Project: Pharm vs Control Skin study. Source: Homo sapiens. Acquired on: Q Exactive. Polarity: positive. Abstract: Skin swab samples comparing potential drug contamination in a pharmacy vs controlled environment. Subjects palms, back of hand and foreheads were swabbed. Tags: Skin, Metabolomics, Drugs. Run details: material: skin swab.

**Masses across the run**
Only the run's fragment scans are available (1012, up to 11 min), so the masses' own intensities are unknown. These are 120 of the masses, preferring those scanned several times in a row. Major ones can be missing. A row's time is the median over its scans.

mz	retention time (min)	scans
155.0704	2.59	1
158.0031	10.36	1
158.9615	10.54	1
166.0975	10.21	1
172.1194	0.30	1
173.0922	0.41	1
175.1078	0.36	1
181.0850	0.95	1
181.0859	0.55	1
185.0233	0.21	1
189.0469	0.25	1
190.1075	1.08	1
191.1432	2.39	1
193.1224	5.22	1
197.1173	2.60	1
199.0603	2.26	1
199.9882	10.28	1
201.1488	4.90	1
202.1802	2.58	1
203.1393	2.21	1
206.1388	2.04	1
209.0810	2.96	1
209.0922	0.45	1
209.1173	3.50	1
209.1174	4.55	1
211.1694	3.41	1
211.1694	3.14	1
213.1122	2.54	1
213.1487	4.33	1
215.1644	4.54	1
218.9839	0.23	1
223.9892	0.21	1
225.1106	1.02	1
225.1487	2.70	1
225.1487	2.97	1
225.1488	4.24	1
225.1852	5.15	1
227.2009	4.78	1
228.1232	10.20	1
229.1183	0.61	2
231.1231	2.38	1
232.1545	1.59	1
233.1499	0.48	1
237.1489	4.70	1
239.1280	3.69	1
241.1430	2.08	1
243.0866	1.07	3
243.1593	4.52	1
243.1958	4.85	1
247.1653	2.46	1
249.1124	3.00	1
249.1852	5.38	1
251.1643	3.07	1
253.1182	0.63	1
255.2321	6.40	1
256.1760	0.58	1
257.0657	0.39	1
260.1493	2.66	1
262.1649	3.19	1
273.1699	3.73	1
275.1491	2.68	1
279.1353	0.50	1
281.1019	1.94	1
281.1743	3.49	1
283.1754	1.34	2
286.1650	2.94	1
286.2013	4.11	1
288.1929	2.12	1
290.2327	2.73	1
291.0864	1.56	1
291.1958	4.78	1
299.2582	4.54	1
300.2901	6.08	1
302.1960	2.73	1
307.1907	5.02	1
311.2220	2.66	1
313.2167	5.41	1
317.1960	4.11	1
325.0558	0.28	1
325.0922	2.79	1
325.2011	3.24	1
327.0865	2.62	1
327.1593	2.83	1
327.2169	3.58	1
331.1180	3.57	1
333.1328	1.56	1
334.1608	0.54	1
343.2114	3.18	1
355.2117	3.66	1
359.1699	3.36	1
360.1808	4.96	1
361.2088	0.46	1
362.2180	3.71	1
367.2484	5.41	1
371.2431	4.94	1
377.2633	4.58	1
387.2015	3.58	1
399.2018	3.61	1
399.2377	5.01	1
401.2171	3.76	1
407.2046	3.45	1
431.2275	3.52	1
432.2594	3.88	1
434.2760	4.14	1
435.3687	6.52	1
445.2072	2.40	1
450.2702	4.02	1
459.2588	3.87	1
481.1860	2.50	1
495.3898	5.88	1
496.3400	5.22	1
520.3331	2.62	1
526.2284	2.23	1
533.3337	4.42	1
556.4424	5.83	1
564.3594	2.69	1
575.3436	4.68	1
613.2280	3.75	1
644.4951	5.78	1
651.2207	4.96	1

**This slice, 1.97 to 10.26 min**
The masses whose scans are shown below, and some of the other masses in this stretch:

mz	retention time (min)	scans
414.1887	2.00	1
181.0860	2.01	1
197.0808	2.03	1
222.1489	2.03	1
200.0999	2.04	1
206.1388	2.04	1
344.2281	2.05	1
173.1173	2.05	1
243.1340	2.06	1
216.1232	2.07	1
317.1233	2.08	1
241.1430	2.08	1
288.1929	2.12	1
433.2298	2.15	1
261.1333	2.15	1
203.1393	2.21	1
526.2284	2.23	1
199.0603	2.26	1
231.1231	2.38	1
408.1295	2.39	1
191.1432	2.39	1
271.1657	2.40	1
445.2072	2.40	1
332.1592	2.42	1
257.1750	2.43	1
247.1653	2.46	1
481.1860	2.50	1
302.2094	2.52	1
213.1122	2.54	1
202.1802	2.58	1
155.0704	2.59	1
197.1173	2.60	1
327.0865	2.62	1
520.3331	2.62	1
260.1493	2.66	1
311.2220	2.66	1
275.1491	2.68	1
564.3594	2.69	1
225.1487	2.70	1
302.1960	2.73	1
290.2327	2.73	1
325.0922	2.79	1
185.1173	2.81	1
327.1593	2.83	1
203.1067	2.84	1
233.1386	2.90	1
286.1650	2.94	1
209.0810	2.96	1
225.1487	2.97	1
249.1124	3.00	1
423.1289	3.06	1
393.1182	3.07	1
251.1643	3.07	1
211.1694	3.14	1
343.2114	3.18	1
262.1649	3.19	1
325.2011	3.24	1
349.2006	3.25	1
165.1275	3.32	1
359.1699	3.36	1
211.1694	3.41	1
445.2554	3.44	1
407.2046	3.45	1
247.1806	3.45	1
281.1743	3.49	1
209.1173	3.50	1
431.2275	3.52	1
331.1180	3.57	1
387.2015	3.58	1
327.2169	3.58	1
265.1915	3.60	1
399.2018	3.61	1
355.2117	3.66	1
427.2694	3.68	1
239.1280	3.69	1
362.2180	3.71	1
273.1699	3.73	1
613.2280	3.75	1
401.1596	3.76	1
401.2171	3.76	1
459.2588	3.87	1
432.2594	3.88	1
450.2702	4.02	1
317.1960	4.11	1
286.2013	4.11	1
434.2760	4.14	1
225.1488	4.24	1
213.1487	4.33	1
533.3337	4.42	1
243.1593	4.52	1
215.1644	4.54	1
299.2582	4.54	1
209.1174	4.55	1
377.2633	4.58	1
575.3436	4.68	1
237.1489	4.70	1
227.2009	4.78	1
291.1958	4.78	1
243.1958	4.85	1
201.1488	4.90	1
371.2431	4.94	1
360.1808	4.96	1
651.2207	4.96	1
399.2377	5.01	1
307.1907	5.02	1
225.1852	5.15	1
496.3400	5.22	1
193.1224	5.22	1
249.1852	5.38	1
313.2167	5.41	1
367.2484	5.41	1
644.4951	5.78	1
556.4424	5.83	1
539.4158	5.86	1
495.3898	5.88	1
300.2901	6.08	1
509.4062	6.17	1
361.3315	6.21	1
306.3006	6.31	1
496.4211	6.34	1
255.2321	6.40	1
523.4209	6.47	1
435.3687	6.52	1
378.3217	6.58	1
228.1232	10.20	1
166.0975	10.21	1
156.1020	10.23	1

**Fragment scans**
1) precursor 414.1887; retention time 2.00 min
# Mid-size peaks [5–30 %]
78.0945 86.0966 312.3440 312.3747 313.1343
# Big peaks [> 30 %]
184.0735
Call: Tentatively the lipid LPC 8:1;O2 (C16H32NO9P, [M+H]+).
Peak assignments:
86.0966 C5H12N+
184.0735 C5H15NO4P+

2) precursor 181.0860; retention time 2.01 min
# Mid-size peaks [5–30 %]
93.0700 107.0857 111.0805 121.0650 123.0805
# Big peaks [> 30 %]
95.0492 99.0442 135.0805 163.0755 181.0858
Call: Ion formula C10H13O3+; adduct and structure open. Possibly formed in the source.
Peak assignments:
93.0700 C7H9+ (C3H4O3 lost)
95.0492 C6H7O+ (C4H6O2 lost)
99.0442 C5H7O2+ (C5H6O lost)
107.0857 C8H11+ (C2H2O3 lost)
111.0805 C7H11O+ (C3H2O2 lost)
121.0650 C8H9O+ (C2H4O2 lost)
123.0805 C8H11O+ (C2H2O2 lost)
135.0805 C9H11O+ (CH2O2 lost)
163.0755 C10H11O2+ (H2O lost)
181.0858 C10H13O3+ precursor

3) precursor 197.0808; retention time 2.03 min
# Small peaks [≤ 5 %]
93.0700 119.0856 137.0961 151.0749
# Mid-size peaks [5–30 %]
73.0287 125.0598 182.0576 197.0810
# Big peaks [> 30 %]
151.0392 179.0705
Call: Ion formula C10H13O4+; adduct and structure open.
Peak assignments:
73.0287 C3H5O2+
93.0700 C7H9+
125.0598 C7H9O2+ (C3H4O2 lost)
151.0392 C8H7O3+ (C2H6O lost)
151.0749 C9H11O2+ (CH2O2 lost)
179.0705 C10H11O3+ (H2O lost)
197.0810 C10H13O4+ precursor

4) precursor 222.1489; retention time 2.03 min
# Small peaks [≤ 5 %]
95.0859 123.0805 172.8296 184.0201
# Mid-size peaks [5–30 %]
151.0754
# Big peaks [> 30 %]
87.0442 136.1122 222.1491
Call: Ion formula C13H20NO2+; adduct and structure open.
Peak assignments:
87.0442 C4H7O2+
123.0805 C8H11O+ (C5H9NO lost)
136.1122 C9H14N+ (C4H6O2 lost)
151.0754 C9H11O2+ (C4H9N lost)
222.1491 C13H20NO2+ precursor

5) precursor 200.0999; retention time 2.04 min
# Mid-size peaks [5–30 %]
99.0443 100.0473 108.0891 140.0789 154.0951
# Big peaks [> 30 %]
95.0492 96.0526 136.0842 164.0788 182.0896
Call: Ion formula C10H15O4+; adduct and structure open. What was isolated is the M+1 isotope of that ion.

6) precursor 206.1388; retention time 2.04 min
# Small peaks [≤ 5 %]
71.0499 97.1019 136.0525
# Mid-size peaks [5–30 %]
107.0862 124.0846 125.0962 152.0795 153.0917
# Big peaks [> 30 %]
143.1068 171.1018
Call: Likely formula C9H16O4 ([M+NH4]+, ion C9H20NO4+).
Structure candidates for C9H16O4 [M+NH4]+, most likely first:
2-hydroxy-7-methyl-6-oxooctanoic acid, CC(C)C(=O)CCCC(O)C(=O)O 0.05
2-propan-2-ylhexanedioic acid, CC(C)C(CCCC(=O)O)C(=O)O 0.05
Azelaic acid, O=C(O)CCCCCCCC(=O)O 0.04
2-hydroxy-3-methyl-3-(oxolan-2-yl)butanoic acid, CC(C)(C1CCCO1)C(O)C(=O)O 0.03
2-hydroxy-5-methyl-2-(2-oxoethyl)hexanoic acid, CC(C)CCC(O)(CC=O)C(=O)O 0.03
other 0.80
Peak assignments:
97.1019 C7H13+
107.0862 C8H11+
125.0962 C8H13O+
143.1068 C8H15O2+ (CH5NO2 lost)
153.0917 C9H13O2+ (2 H2O + NH3 lost)
171.1018 C9H15O3+ (H2O + NH3 lost)

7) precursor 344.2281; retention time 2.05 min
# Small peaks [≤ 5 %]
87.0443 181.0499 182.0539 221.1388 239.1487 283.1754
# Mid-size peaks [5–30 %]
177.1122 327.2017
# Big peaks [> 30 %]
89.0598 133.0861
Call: heptaethylene glycol, OCCOCCOCCOCCOCCOCCOCCO; C14H30O8, [M+NH4]+. No standard was run.
Structure candidates for C14H30O8 [M+NH4]+, most likely first:
heptaethylene glycol, OCCOCCOCCOCCOCCOCCOCCO 0.96
other 0.04
Peak assignments:
89.0598 C4H9O2+ from *CCOCCO
133.0861 C6H13O3+ from *CCOCCOCCO
177.1122 C8H17O4+ from *CCOCCOCCOCCO
327.2017 C14H31O8+ (NH3 lost)

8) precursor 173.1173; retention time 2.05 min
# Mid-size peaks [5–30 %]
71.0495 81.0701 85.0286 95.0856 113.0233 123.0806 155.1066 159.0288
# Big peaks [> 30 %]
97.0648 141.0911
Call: Ion formula C9H17O3+; adduct and structure open.
Peak assignments:
71.0495 C4H7O+
81.0701 C6H9+ (C3H8O3 lost)
85.0286 C4H5O2+ (C5H12O lost)
95.0856 C7H11+ (C2H6O3 lost)
97.0648 C6H9O+ (C3H8O2 lost)
123.0806 C8H11O+
141.0911 C8H13O2+ (CH4O lost)
155.1066 C9H15O2+ (H2O lost)

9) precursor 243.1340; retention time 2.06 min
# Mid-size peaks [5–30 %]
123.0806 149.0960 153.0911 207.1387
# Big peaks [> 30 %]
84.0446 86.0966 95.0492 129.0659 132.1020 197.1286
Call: Likely formula C11H18N2O4 ([M+H]+, ion C11H19N2O4+). Class: Carboxylic acids and derivatives.
Structure candidates for C11H18N2O4 [M+H]+, most likely first:
Pyroglutamylleucine, CC(C)CC(NC(=O)C1CCC(=O)N1)C(=O)O 0.13
CC(C)CC1NC(=O)C(CCC(=O)O)NC1=O 0.03
other 0.84
Peak assignments:
84.0446 C4H6NO+
86.0966 C5H12N+
95.0492 C6H7O+
123.0806 C8H11O+
129.0659 C5H9N2O2+
132.1020 C6H14NO2+
149.0960 C10H13O+ (CH6N2O3 lost)
153.0911 C9H13O2+ (C2H6N2O2 lost)
197.1286 C10H17N2O2+ (CH2O2 lost)

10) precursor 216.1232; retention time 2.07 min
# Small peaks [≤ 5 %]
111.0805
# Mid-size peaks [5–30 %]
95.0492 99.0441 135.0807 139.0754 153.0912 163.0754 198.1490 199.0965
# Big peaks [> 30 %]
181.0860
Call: Ion formula C10H18NO4+; adduct and structure open.
Peak assignments:
95.0492 C6H7O+
99.0441 C5H7O2+
111.0805 C7H11O+
135.0807 C9H11O+
139.0754 C8H11O2+ (C2H7NO2 lost)
153.0912 C9H13O2+ (CH5NO2 lost)
163.0754 C10H11O2+ (2 H2O + NH3 lost)
181.0860 C10H13O3+ (H2O + NH3 lost)
199.0965 C10H15O4+ (NH3 lost)

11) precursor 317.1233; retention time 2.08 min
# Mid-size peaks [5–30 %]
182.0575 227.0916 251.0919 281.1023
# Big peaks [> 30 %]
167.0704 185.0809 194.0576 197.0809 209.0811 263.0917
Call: Likely formula C14H20O8 ([M+H]+, ion C14H21O8+).
Peak assignments:
167.0704 C9H11O3+
182.0575 C9H10O4+•
185.0809 C9H13O4+
194.0576 C10H10O4+•
197.0809 C10H13O4+
209.0811 C11H13O4+
227.0916 C11H15O5+ (C3H6O3 lost)
251.0919 C13H15O5+
263.0917 C14H15O5+ (3 H2O lost)
281.1023 C14H17O6+ (2 H2O lost)

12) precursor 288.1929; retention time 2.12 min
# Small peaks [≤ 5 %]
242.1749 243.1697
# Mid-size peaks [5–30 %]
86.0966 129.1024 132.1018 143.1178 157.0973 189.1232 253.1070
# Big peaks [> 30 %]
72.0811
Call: Likely formula C13H25N3O4 ([M+H]+, ion C13H26N3O4+). Class: Polypeptides.
Structure candidates for C13H25N3O4 [M+H]+, most likely first:
Val-Gly-Ile, CCC(C)C(NC(=O)CNC(=O)C(N)C(C)C)C(=O)O 0.36
Val-Gly-Leu, CC(C)CC(NC(=O)CNC(=O)C(N)C(C)C)C(=O)O 0.09
other 0.55
Peak assignments:
72.0811 C4H10N+
86.0966 C5H12N+
129.1024 C6H13N2O+
132.1018 C6H14NO2+
143.1178 C7H15N2O+
157.0973 C7H13N2O2+
189.1232 C8H17N2O3+ (C5H9NO lost)
243.1697 C12H23N2O3+ (CH3NO lost)

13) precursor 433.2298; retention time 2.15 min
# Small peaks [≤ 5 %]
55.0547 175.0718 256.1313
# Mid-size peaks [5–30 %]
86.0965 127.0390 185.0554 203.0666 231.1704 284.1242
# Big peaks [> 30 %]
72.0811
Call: Likely formula C18H32N4O8 ([M+H]+, ion C18H33N4O8+).
Structure candidates for C18H32N4O8 [M+H]+, most likely first:
CC(C)CC(NC(=O)C(NC(=O)C(CO)NC(=O)C(N)CC(=O)O)C(C)C)C(=O)O (in silico) 0.09
CC(C)CC(NC(=O)C(NC(=O)C(CC(=O)O)NC(=O)C(N)CO)C(C)C)C(=O)O (in silico) 0.04
other 0.87
Peak assignments:
55.0547 C4H7+
72.0811 C4H10N+
86.0965 C5H12N+
127.0390 C6H7O3+
175.0718 C6H11N2O4+
185.0554 C7H9N2O4+
203.0666 C7H11N2O5+
231.1704 C11H23N2O3+
284.1242 C12H18N3O5+

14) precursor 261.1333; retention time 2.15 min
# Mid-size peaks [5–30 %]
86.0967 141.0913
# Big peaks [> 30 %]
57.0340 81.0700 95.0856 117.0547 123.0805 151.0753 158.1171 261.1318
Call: Precursor loses C6H12O6 to 81.0700. Fragments with one fitting formula: 141.0913 C8H13O2+, 123.0805 C8H11O+, 117.0547 C5H9O3+, 95.0856 C7H11+, 86.0967 C5H12N+, 81.0700 C6H9+, 57.0340 C3H5O+.

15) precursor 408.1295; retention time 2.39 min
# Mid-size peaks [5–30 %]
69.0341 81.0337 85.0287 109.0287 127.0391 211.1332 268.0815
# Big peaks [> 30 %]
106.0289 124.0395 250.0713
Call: Likely formula C19H21NO9 ([M+H]+, ion C19H22NO9+). Class: Organooxygen compounds.
Structure candidates for C19H21NO9 [M+H]+, most likely first:
COc1cc(O)ccc1OC1OC(COC(=O)c2cccnc2)C(O)C(O)C1O (in silico) 0.10
COc1cc(OC2OC(COC(=O)c3cccnc3)C(O)C(O)C2O)ccc1O (in silico) 0.04
other 0.86
Peak assignments:
69.0341 C4H5O+
81.0337 C5H5O+
85.0287 C4H5O2+
106.0289 C6H4NO+
109.0287 C6H5O2+
124.0395 C6H6NO2+
127.0391 C6H7O3+
250.0713 C12H12NO5+
268.0815 C12H14NO6+

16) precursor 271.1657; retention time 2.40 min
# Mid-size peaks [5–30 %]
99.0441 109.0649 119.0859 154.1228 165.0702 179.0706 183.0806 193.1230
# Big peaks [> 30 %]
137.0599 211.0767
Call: Ion formula C13H23N2O4+; adduct and structure open. This ion alone may not settle the call.
Peak assignments:
99.0441 C5H7O2+
109.0649 C7H9O+
119.0859 C9H11+
137.0599 C8H9O2+
154.1228 C9H16NO+
179.0706 C10H11O3+
193.1230 C12H17O2+ (CH6N2O2 lost)

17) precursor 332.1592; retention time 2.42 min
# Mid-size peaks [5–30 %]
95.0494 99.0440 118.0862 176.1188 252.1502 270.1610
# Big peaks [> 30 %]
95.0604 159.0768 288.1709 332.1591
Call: Fragments with one fitting formula: 159.0768 C6H11N2O3+, 118.0862 C5H12NO2+, 99.0440 C5H7O2+, 95.0604 C5H7N2+, 95.0494 C6H7O+.

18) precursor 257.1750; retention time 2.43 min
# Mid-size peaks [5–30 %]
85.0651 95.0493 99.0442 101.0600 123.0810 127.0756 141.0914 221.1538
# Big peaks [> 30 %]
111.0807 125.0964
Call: Ion formula C14H25O4+; adduct and structure open.
Peak assignments:
85.0651 C5H9O+
95.0493 C6H7O+
99.0442 C5H7O2+
101.0600 C5H9O2+
111.0807 C7H11O+
123.0810 C8H11O+
125.0964 C8H13O+
127.0756 C7H11O2+
141.0914 C8H13O2+
221.1538 C14H21O2+ (2 H2O lost)

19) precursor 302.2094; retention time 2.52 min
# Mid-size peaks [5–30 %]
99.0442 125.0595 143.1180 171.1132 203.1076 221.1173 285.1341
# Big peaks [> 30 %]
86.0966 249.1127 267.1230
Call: Fragments with one fitting formula: 171.1132 C8H15N2O2+, 143.1180 C7H15N2O+, 125.0595 C7H9O2+, 99.0442 C5H7O2+, 86.0966 C5H12N+.

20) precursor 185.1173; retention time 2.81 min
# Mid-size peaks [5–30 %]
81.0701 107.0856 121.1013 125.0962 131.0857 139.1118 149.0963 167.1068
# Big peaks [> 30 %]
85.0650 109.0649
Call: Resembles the [M+H]+ spectrum of 6-[(2Z)-pent-2-en-1-yl]oxan-2-one (CCC=CCC1CCCC(=O)O1, m/z 169.1223); the precursor differs by +O. Formula C10H16O3, [M+H]+. The link is tentative.
Peak assignments:
81.0701 C6H9+
85.0650 C5H9O+
107.0856 C8H11+ (C2H6O3 lost)
109.0649 C7H9O+ (C3H8O2 lost)
125.0962 C8H13O+ (C2H4O2 lost)
139.1118 C9H15O+ (CH2O2 lost)
149.0963 C10H13O+ (2 H2O lost)
167.1068 C10H15O2+ (H2O lost)

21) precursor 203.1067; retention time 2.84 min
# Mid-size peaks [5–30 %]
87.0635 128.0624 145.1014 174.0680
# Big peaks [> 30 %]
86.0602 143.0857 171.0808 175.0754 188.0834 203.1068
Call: Ion formula C13H15O2+; adduct and structure open.
Peak assignments:
128.0624 C10H8+•
143.0857 C11H11+ (C2H4O2 lost)
145.1014 C11H13+ (C2H2O2 lost)
171.0808 C12H11O+ (CH4O lost)
174.0680 C11H10O2+•
175.0754 C11H11O2+ (C2H4 lost)
188.0834 C12H12O2+•
203.1068 C13H15O2+ precursor

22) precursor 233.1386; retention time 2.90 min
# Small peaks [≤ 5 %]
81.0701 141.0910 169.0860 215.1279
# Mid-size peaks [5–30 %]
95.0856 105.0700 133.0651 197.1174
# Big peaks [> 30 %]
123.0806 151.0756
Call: Likely formula C11H20O5 ([M+H]+, ion C11H21O5+).
Peak assignments:
95.0856 C7H11+
105.0700 C8H9+
123.0806 C8H11O+
133.0651 C9H9O+
151.0756 C9H11O2+
169.0860 C9H13O3+
197.1174 C11H17O3+ (2 H2O lost)

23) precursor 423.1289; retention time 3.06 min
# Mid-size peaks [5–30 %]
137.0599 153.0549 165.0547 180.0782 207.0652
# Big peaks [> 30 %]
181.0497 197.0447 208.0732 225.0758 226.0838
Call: Likely formula C20H22O10 ([M+H]+, ion C20H23O10+).
Structure candidates for C20H22O10 [M+H]+, most likely first:
COc1cc(C(=O)C(CO)Oc2c(OC)cc(C(=O)O)cc2OC)cc(OC)c1O 0.47
other 0.53
Peak assignments:
137.0599 C8H9O2+
153.0549 C8H9O3+
165.0547 C9H9O3+
180.0782 C10H12O3+•
181.0497 C9H9O4+
197.0447 C9H9O5+
207.0652 C11H11O4+
208.0732 C11H12O4+•
225.0758 C11H13O5+
226.0838 C11H14O5+•

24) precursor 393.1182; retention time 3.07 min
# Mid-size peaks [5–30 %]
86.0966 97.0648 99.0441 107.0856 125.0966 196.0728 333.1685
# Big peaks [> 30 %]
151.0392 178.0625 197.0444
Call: C19H21O9+ fits the precursor's mass; [M+H]+ of C19H20O9. Structure not assigned.
Peak assignments:
97.0648 C6H9O+
99.0441 C5H7O2+
107.0856 C8H11+
125.0966 C8H13O+
151.0392 C8H7O3+
178.0625 C10H10O3+•
196.0728 C10H12O4+•
197.0444 C9H9O5+

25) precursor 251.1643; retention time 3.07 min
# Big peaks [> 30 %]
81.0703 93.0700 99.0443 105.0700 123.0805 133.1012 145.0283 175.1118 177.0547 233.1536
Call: Ion formula C15H23O3+; adduct and structure open.
Peak assignments:
81.0703 C6H9+
93.0700 C7H9+
99.0443 C5H7O2+
105.0700 C8H9+
123.0805 C8H11O+
133.1012 C10H13+
175.1118 C12H15O+ (C3H8O2 lost)
233.1536 C15H21O2+ (H2O lost)

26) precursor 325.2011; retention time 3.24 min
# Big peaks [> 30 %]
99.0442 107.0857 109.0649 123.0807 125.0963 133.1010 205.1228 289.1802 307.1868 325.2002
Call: Ion formula C18H29O5+; adduct and structure open.
Peak assignments:
99.0442 C5H7O2+
107.0857 C8H11+
109.0649 C7H9O+
123.0807 C8H11O+
125.0963 C8H13O+
133.1010 C10H13+
205.1228 C13H17O2+
289.1802 C18H25O3+ (2 H2O lost)
325.2002 C18H29O5+ precursor

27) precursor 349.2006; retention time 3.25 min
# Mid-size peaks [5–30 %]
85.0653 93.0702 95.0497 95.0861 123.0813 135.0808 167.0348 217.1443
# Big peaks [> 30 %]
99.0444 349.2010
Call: Likely formula C20H28O5 ([M+H]+, ion C20H29O5+).
Peak assignments:
85.0653 C5H9O+
93.0702 C7H9+
95.0497 C6H7O+
95.0861 C7H11+
99.0444 C5H7O2+
123.0813 C8H11O+
135.0808 C9H11O+
167.0348 C8H7O4+
217.1443 C11H21O4+
349.2010 C20H29O5+ precursor

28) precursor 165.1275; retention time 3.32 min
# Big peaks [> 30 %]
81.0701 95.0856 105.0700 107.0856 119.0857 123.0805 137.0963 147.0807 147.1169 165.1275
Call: Ion formula C11H17O+; adduct and structure open. Class: Organooxygen compounds.
Peak assignments:
81.0701 C6H9+ (C5H8O lost)
95.0856 C7H11+ (C4H6O lost)
105.0700 C8H9+ (C3H8O lost)
107.0856 C8H11+ (C3H6O lost)
119.0857 C9H11+ (C2H6O lost)
123.0805 C8H11O+ (C3H6 lost)
137.0963 C9H13O+ (C2H4 lost)
147.1169 C11H15+ (H2O lost)
165.1275 C11H17O+ precursor

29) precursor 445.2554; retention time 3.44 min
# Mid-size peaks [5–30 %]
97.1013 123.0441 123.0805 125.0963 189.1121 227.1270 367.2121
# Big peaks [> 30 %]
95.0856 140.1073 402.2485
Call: Likely formula C21H36N2O8 ([M+H]+, ion C21H37N2O8+).
Peak assignments:
95.0856 C7H11+
97.1013 C7H13+
123.0441 C7H7O2+
123.0805 C8H11O+
125.0963 C8H13O+
140.1073 C8H14NO+
189.1121 C9H17O4+
367.2121 C20H31O6+ (CH6N2O2 lost)
402.2485 C20H36NO7+ (HNCO lost)

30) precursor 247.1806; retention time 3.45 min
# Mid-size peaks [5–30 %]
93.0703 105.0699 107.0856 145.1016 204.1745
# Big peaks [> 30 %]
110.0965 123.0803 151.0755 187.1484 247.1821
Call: Precursor loses HNCO to 204.1745. Fragments with one fitting formula: 145.1016 C11H13+, 123.0803 C8H11O+, 110.0965 C7H12N+, 107.0856 C8H11+, 105.0699 C8H9+, 93.0703 C7H9+.

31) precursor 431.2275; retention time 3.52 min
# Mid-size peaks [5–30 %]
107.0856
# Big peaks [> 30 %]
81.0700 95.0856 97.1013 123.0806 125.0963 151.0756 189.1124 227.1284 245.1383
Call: Ion formula C21H35O9+; adduct and structure open.
Peak assignments:
81.0700 C6H9+
95.0856 C7H11+
97.1013 C7H13+
107.0856 C8H11+
123.0806 C8H11O+
125.0963 C8H13O+
151.0756 C9H11O2+
189.1124 C9H17O4+
227.1284 C12H19O4+
245.1383 C12H21O5+

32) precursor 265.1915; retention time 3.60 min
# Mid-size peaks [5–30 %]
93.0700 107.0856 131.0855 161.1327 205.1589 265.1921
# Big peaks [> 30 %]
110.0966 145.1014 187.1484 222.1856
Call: The ion is best explained as C15H25N2O2+.
Peak assignments:
93.0700 C7H9+
107.0856 C8H11+
110.0966 C7H12N+
131.0855 C10H11+
145.1014 C11H13+
161.1327 C12H17+
187.1484 C14H19+ (CH6N2O2 lost)
205.1589 C14H21O+ (CH4N2O lost)
222.1856 C14H24NO+ (HNCO lost)
265.1921 C15H25N2O2+ precursor

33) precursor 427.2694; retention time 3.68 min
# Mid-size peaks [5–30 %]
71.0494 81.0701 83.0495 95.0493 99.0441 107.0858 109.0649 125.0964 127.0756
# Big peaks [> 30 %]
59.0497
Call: Precursor ion composition C23H39O7+; no structure assigned.
Peak assignments:
59.0497 C3H7O+
71.0494 C4H7O+
81.0701 C6H9+
83.0495 C5H7O+
95.0493 C6H7O+
99.0441 C5H7O2+
107.0858 C8H11+
109.0649 C7H9O+
125.0964 C8H13O+
127.0756 C7H11O2+

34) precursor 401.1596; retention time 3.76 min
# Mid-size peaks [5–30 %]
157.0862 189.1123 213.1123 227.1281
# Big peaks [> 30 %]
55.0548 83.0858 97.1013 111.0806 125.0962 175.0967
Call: Candidate ion formulas, none certain: C22H25O7+, score 0.87. If C22H25O7+: assigned product ions: 227.1281 C12H19O4+, 213.1123 C11H17O4+, 189.1123 C9H17O4+, 175.0967 C8H15O4+, 157.0862 C8H13O3+, 125.0962 C8H13O+, 111.0806 C7H11O+, 97.1013 C7H13+, 83.0858 C6H11+, 55.0548 C4H7+.

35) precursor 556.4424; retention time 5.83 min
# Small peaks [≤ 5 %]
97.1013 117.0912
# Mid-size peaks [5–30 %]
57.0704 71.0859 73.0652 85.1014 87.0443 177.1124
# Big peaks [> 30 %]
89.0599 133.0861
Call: Likely Octaethylene glycol monododecyl ether, CCCCCCCCCCCCOCCOCCOCCOCCOCCOCCOCCOCCO or a close isomer (C28H58O9, [M+NH4]+).
Peak assignments:
57.0704 C4H9+
71.0859 C5H11+
73.0652 C4H9O+
85.1014 C6H13+
87.0443 C4H7O2+
89.0599 C4H9O2+
117.0912 C6H13O2+
133.0861 C6H13O3+
177.1124 C8H17O4+

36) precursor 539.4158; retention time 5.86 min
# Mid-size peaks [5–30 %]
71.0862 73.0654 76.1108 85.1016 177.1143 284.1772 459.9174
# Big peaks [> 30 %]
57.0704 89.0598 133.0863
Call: Appears at about the same time as scan 35, and together they fit one molecule, C28H58O9, as [M+NH4]+ there and [M+H]+ here. The ion is then C28H59O9+.
Structure candidates for C28H58O9 [M+H]+, most likely first:
Octaethylene glycol monododecyl ether, CCCCCCCCCCCCOCCOCCOCCOCCOCCOCCOCCOCCO 0.56
other 0.44
Peak assignments:
57.0704 C4H9+
71.0862 C5H11+
73.0654 C4H9O+
85.1016 C6H13+
89.0598 C4H9O2+
133.0863 C6H13O3+

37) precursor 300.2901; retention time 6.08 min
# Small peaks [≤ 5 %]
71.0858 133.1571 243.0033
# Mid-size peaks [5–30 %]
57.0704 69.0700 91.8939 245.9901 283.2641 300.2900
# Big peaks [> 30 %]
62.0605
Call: NAE 16:0, C18H37NO2, [M+H]+; N-acylethanolamine by its class-specific fragments. The spectrum gives chain length, not branching or attachment site.
Peak assignments:
57.0704 C4H9+
62.0605 C2H8NO+
69.0700 C5H9+
71.0858 C5H11+
283.2641 C18H35O2+ (NH3 lost)
300.2900 C18H38NO2+ precursor

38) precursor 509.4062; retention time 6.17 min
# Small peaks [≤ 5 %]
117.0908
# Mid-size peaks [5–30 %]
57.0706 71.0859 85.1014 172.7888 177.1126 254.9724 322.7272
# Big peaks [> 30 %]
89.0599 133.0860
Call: Likely formula C27H56O8 ([M+H]+, ion C27H57O8+). Class: Organooxygen compounds.
Peak assignments:
57.0706 C4H9+
71.0859 C5H11+
85.1014 C6H13+
117.0908 C6H13O2+

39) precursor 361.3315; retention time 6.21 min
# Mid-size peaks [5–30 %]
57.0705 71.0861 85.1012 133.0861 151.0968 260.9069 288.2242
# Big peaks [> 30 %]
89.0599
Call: Ion formula C21H45O4+; adduct and structure open. Possibly formed in the source.
Peak assignments:
57.0705 C4H9+
71.0861 C5H11+
85.1012 C6H13+
151.0968 C6H15O4+

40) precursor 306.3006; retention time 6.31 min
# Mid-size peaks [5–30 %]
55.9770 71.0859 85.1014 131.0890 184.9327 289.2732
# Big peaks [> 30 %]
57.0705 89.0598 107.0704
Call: Likely formula C17H36O3 ([M+NH4]+, ion C17H40NO3+).
Peak assignments:
57.0705 C4H9+
71.0859 C5H11+
85.1014 C6H13+
107.0704 C4H11O3+
289.2732 C17H37O3+ (NH3 lost)

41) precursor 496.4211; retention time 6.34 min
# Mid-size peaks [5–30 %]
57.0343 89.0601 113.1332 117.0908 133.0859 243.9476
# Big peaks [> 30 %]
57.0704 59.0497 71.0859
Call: Likely formula C26H54O7 ([M+NH4]+, ion C26H58NO7+).
Structure candidates for C26H54O7 [M+NH4]+, most likely first:
CCCCCCCCOCC(C)OCC(C)OCC(C)OCC(C)OCC(C)OCC(C)O (in silico) 0.14
CCCCC(CC)COCC(C)OCC(C)OCC(C)OCC(C)OCC(C)OCC(C)O (in silico) 0.06
CCCCCCCCOC(C)COC(C)COC(C)COC(C)COC(C)COC(C)CO 0.04
other 0.76
Peak assignments:
57.0343 C3H5O+
57.0704 C4H9+
59.0497 C3H7O+
71.0859 C5H11+
113.1332 C8H17+
117.0908 C6H13O2+

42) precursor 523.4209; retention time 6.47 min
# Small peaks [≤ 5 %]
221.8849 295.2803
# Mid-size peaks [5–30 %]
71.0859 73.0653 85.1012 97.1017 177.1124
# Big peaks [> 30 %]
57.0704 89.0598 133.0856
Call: Likely formula C28H58O8 ([M+H]+, ion C28H59O8+).
Structure candidates for C28H58O8 [M+H]+, most likely first:
CCCCCCCCCCCCCCOCCOCCOCCOCCOCCOCCOCCO 0.48
CCCCCCCCCCCC(C)COCCOCCOCCOCCOCCOCCOCCO (in silico) 0.03
other 0.49
Peak assignments:
57.0704 C4H9+
71.0859 C5H11+
73.0653 C4H9O+
85.1012 C6H13+
97.1017 C7H13+

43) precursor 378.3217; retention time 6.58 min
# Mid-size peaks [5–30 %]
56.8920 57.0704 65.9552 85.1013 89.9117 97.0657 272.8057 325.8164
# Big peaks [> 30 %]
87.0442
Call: Ion formula C20H44NO5+; adduct and structure open.
Peak assignments:
57.0704 C4H9+
85.1013 C6H13+
87.0442 C4H7O2+
97.0657 C6H9O+

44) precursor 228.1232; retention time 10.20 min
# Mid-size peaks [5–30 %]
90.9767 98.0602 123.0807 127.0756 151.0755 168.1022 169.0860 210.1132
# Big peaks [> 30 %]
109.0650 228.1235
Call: Ion formula C11H18NO4+; adduct and structure open.
Peak assignments:
98.0602 C5H8NO+
109.0650 C7H9O+
123.0807 C8H11O+
127.0756 C7H11O2+
151.0755 C9H11O2+ (C2H7NO2 lost)
168.1022 C9H14NO2+ (C2H4O2 lost)
169.0860 C9H13O3+ (C2H5NO lost)
210.1132 C11H16NO3+ (H2O lost)
228.1235 C11H18NO4+ precursor

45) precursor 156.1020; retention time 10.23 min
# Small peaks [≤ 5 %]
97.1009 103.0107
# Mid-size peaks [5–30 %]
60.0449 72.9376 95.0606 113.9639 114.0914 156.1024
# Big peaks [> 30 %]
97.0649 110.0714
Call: Ion formula C8H14NO2+; adduct and structure open.

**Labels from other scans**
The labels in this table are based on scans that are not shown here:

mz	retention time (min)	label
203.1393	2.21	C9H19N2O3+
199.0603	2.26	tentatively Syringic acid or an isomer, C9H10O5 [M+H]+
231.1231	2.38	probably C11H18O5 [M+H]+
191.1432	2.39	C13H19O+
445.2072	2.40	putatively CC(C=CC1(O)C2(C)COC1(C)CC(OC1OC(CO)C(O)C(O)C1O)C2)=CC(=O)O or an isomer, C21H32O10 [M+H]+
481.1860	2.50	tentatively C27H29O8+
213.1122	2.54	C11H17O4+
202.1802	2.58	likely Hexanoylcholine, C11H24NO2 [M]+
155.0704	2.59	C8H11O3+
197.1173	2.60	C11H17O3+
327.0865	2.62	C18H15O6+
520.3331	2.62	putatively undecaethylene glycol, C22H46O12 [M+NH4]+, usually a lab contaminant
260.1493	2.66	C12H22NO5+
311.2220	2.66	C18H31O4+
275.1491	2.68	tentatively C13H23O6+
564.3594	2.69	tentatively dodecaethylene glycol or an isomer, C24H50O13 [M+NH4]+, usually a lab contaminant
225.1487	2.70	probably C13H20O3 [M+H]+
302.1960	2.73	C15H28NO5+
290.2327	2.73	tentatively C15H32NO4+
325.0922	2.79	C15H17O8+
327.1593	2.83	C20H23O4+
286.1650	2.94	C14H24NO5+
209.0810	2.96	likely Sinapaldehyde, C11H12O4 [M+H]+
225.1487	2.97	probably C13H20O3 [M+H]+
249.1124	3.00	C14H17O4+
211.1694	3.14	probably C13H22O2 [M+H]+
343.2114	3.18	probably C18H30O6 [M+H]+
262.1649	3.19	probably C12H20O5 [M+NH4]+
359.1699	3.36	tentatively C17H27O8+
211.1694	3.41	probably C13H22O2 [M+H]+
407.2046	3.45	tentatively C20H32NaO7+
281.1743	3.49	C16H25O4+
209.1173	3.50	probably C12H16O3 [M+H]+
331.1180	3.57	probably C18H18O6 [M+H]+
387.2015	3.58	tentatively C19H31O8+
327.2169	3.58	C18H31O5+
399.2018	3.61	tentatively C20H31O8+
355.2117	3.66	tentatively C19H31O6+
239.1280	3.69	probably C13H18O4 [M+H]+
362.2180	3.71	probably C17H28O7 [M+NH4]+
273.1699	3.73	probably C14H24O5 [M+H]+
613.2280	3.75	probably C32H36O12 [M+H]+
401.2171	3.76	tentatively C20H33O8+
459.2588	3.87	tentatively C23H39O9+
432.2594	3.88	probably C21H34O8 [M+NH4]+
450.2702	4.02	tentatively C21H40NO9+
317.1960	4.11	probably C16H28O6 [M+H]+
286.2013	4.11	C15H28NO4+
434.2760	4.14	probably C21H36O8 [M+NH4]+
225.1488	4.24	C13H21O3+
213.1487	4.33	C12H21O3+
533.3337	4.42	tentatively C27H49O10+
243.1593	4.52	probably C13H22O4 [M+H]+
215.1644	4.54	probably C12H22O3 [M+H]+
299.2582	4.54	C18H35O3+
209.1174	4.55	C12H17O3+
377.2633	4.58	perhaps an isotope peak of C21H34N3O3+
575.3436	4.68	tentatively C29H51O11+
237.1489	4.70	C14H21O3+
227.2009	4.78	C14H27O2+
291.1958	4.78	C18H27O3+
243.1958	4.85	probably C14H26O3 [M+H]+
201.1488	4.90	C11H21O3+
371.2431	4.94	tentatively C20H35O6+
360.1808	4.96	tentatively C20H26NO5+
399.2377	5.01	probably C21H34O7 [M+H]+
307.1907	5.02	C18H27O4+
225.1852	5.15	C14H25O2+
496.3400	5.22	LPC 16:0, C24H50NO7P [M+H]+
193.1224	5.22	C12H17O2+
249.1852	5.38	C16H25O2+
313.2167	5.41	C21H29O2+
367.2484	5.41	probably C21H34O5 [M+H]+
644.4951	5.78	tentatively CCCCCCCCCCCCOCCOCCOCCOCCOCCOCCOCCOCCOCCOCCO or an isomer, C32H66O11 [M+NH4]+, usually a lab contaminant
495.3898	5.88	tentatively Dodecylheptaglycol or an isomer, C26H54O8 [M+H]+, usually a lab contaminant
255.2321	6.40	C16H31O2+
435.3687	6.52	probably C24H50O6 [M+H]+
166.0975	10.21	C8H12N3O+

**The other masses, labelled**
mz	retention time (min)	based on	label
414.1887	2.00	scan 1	tentatively LPC 8:1;O2, C16H32NO9P [M+H]+
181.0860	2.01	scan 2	C10H13O3+
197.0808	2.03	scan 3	C10H13O4+
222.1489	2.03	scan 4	C13H20NO2+
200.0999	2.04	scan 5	perhaps an isotope peak of C10H15O4+
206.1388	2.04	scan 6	probably C9H16O4 [M+NH4]+
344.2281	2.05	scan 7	heptaethylene glycol, C14H30O8 [M+NH4]+, usually a lab contaminant
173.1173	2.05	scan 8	C9H17O3+
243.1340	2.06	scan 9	probably C11H18N2O4 [M+H]+
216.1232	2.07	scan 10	C10H18NO4+
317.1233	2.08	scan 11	probably C14H20O8 [M+H]+
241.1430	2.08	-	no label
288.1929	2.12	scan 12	probably C13H25N3O4 [M+H]+
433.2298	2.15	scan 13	probably C18H32N4O8 [M+H]+
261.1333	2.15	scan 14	no label
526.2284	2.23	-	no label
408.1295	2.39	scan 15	probably C19H21NO9 [M+H]+
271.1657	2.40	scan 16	probably C13H23N2O4+
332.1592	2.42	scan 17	no label
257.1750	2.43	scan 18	C14H25O4+
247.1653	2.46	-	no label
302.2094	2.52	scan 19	no label
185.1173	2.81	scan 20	probably C10H16O3 [M+H]+
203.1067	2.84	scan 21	C13H15O2+
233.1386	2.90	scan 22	probably C11H20O5 [M+H]+
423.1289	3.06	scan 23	probably C20H22O10 [M+H]+
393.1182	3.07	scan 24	probably C19H20O9 [M+H]+
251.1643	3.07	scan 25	C15H23O3+
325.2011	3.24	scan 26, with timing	probably [M+H-H2O]+ of the molecule that gives 343.2114 (C18H30O6)
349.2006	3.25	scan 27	probably C20H28O5 [M+H]+
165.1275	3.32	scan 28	C11H17O+
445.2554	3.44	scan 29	probably C21H36N2O8 [M+H]+
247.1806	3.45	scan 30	no label
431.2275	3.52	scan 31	C21H35O9+
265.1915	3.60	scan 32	C15H25N2O2+
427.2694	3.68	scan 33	C23H39O7+
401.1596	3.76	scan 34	no label
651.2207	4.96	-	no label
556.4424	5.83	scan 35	likely Octaethylene glycol monododecyl ether or an isomer, C28H58O9 [M+NH4]+, usually a lab contaminant
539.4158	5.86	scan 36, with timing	probably [M+H]+ of the molecule that gives 556.4424 (likely Octaethylene glycol monododecyl ether or an isomer), usually a lab contaminant
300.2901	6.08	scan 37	NAE 16:0, C18H37NO2 [M+H]+
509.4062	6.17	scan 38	probably C27H56O8 [M+H]+
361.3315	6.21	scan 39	C21H45O4+
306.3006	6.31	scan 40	probably C17H36O3 [M+NH4]+, in a PEG-type series, so probably a contaminant
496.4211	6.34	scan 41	probably C26H54O7 [M+NH4]+
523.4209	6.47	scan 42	probably C28H58O8 [M+H]+
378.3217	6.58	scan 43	C20H44NO5+
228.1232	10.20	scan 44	C11H18NO4+
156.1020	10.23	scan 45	probably C8H14NO2+

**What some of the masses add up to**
- At 3.18 min, 2 masses probably come from one molecule, C18H30O6: 343.2114 [M+H]+ and 325.2011 [M+H-H2O]+.
- At 5.83 min, 2 masses probably come from one molecule, likely Octaethylene glycol monododecyl ether or an isomer (C28H58O9), usually a lab contaminant: 556.4424 [M+NH4]+ and 539.4158 [M+H]+.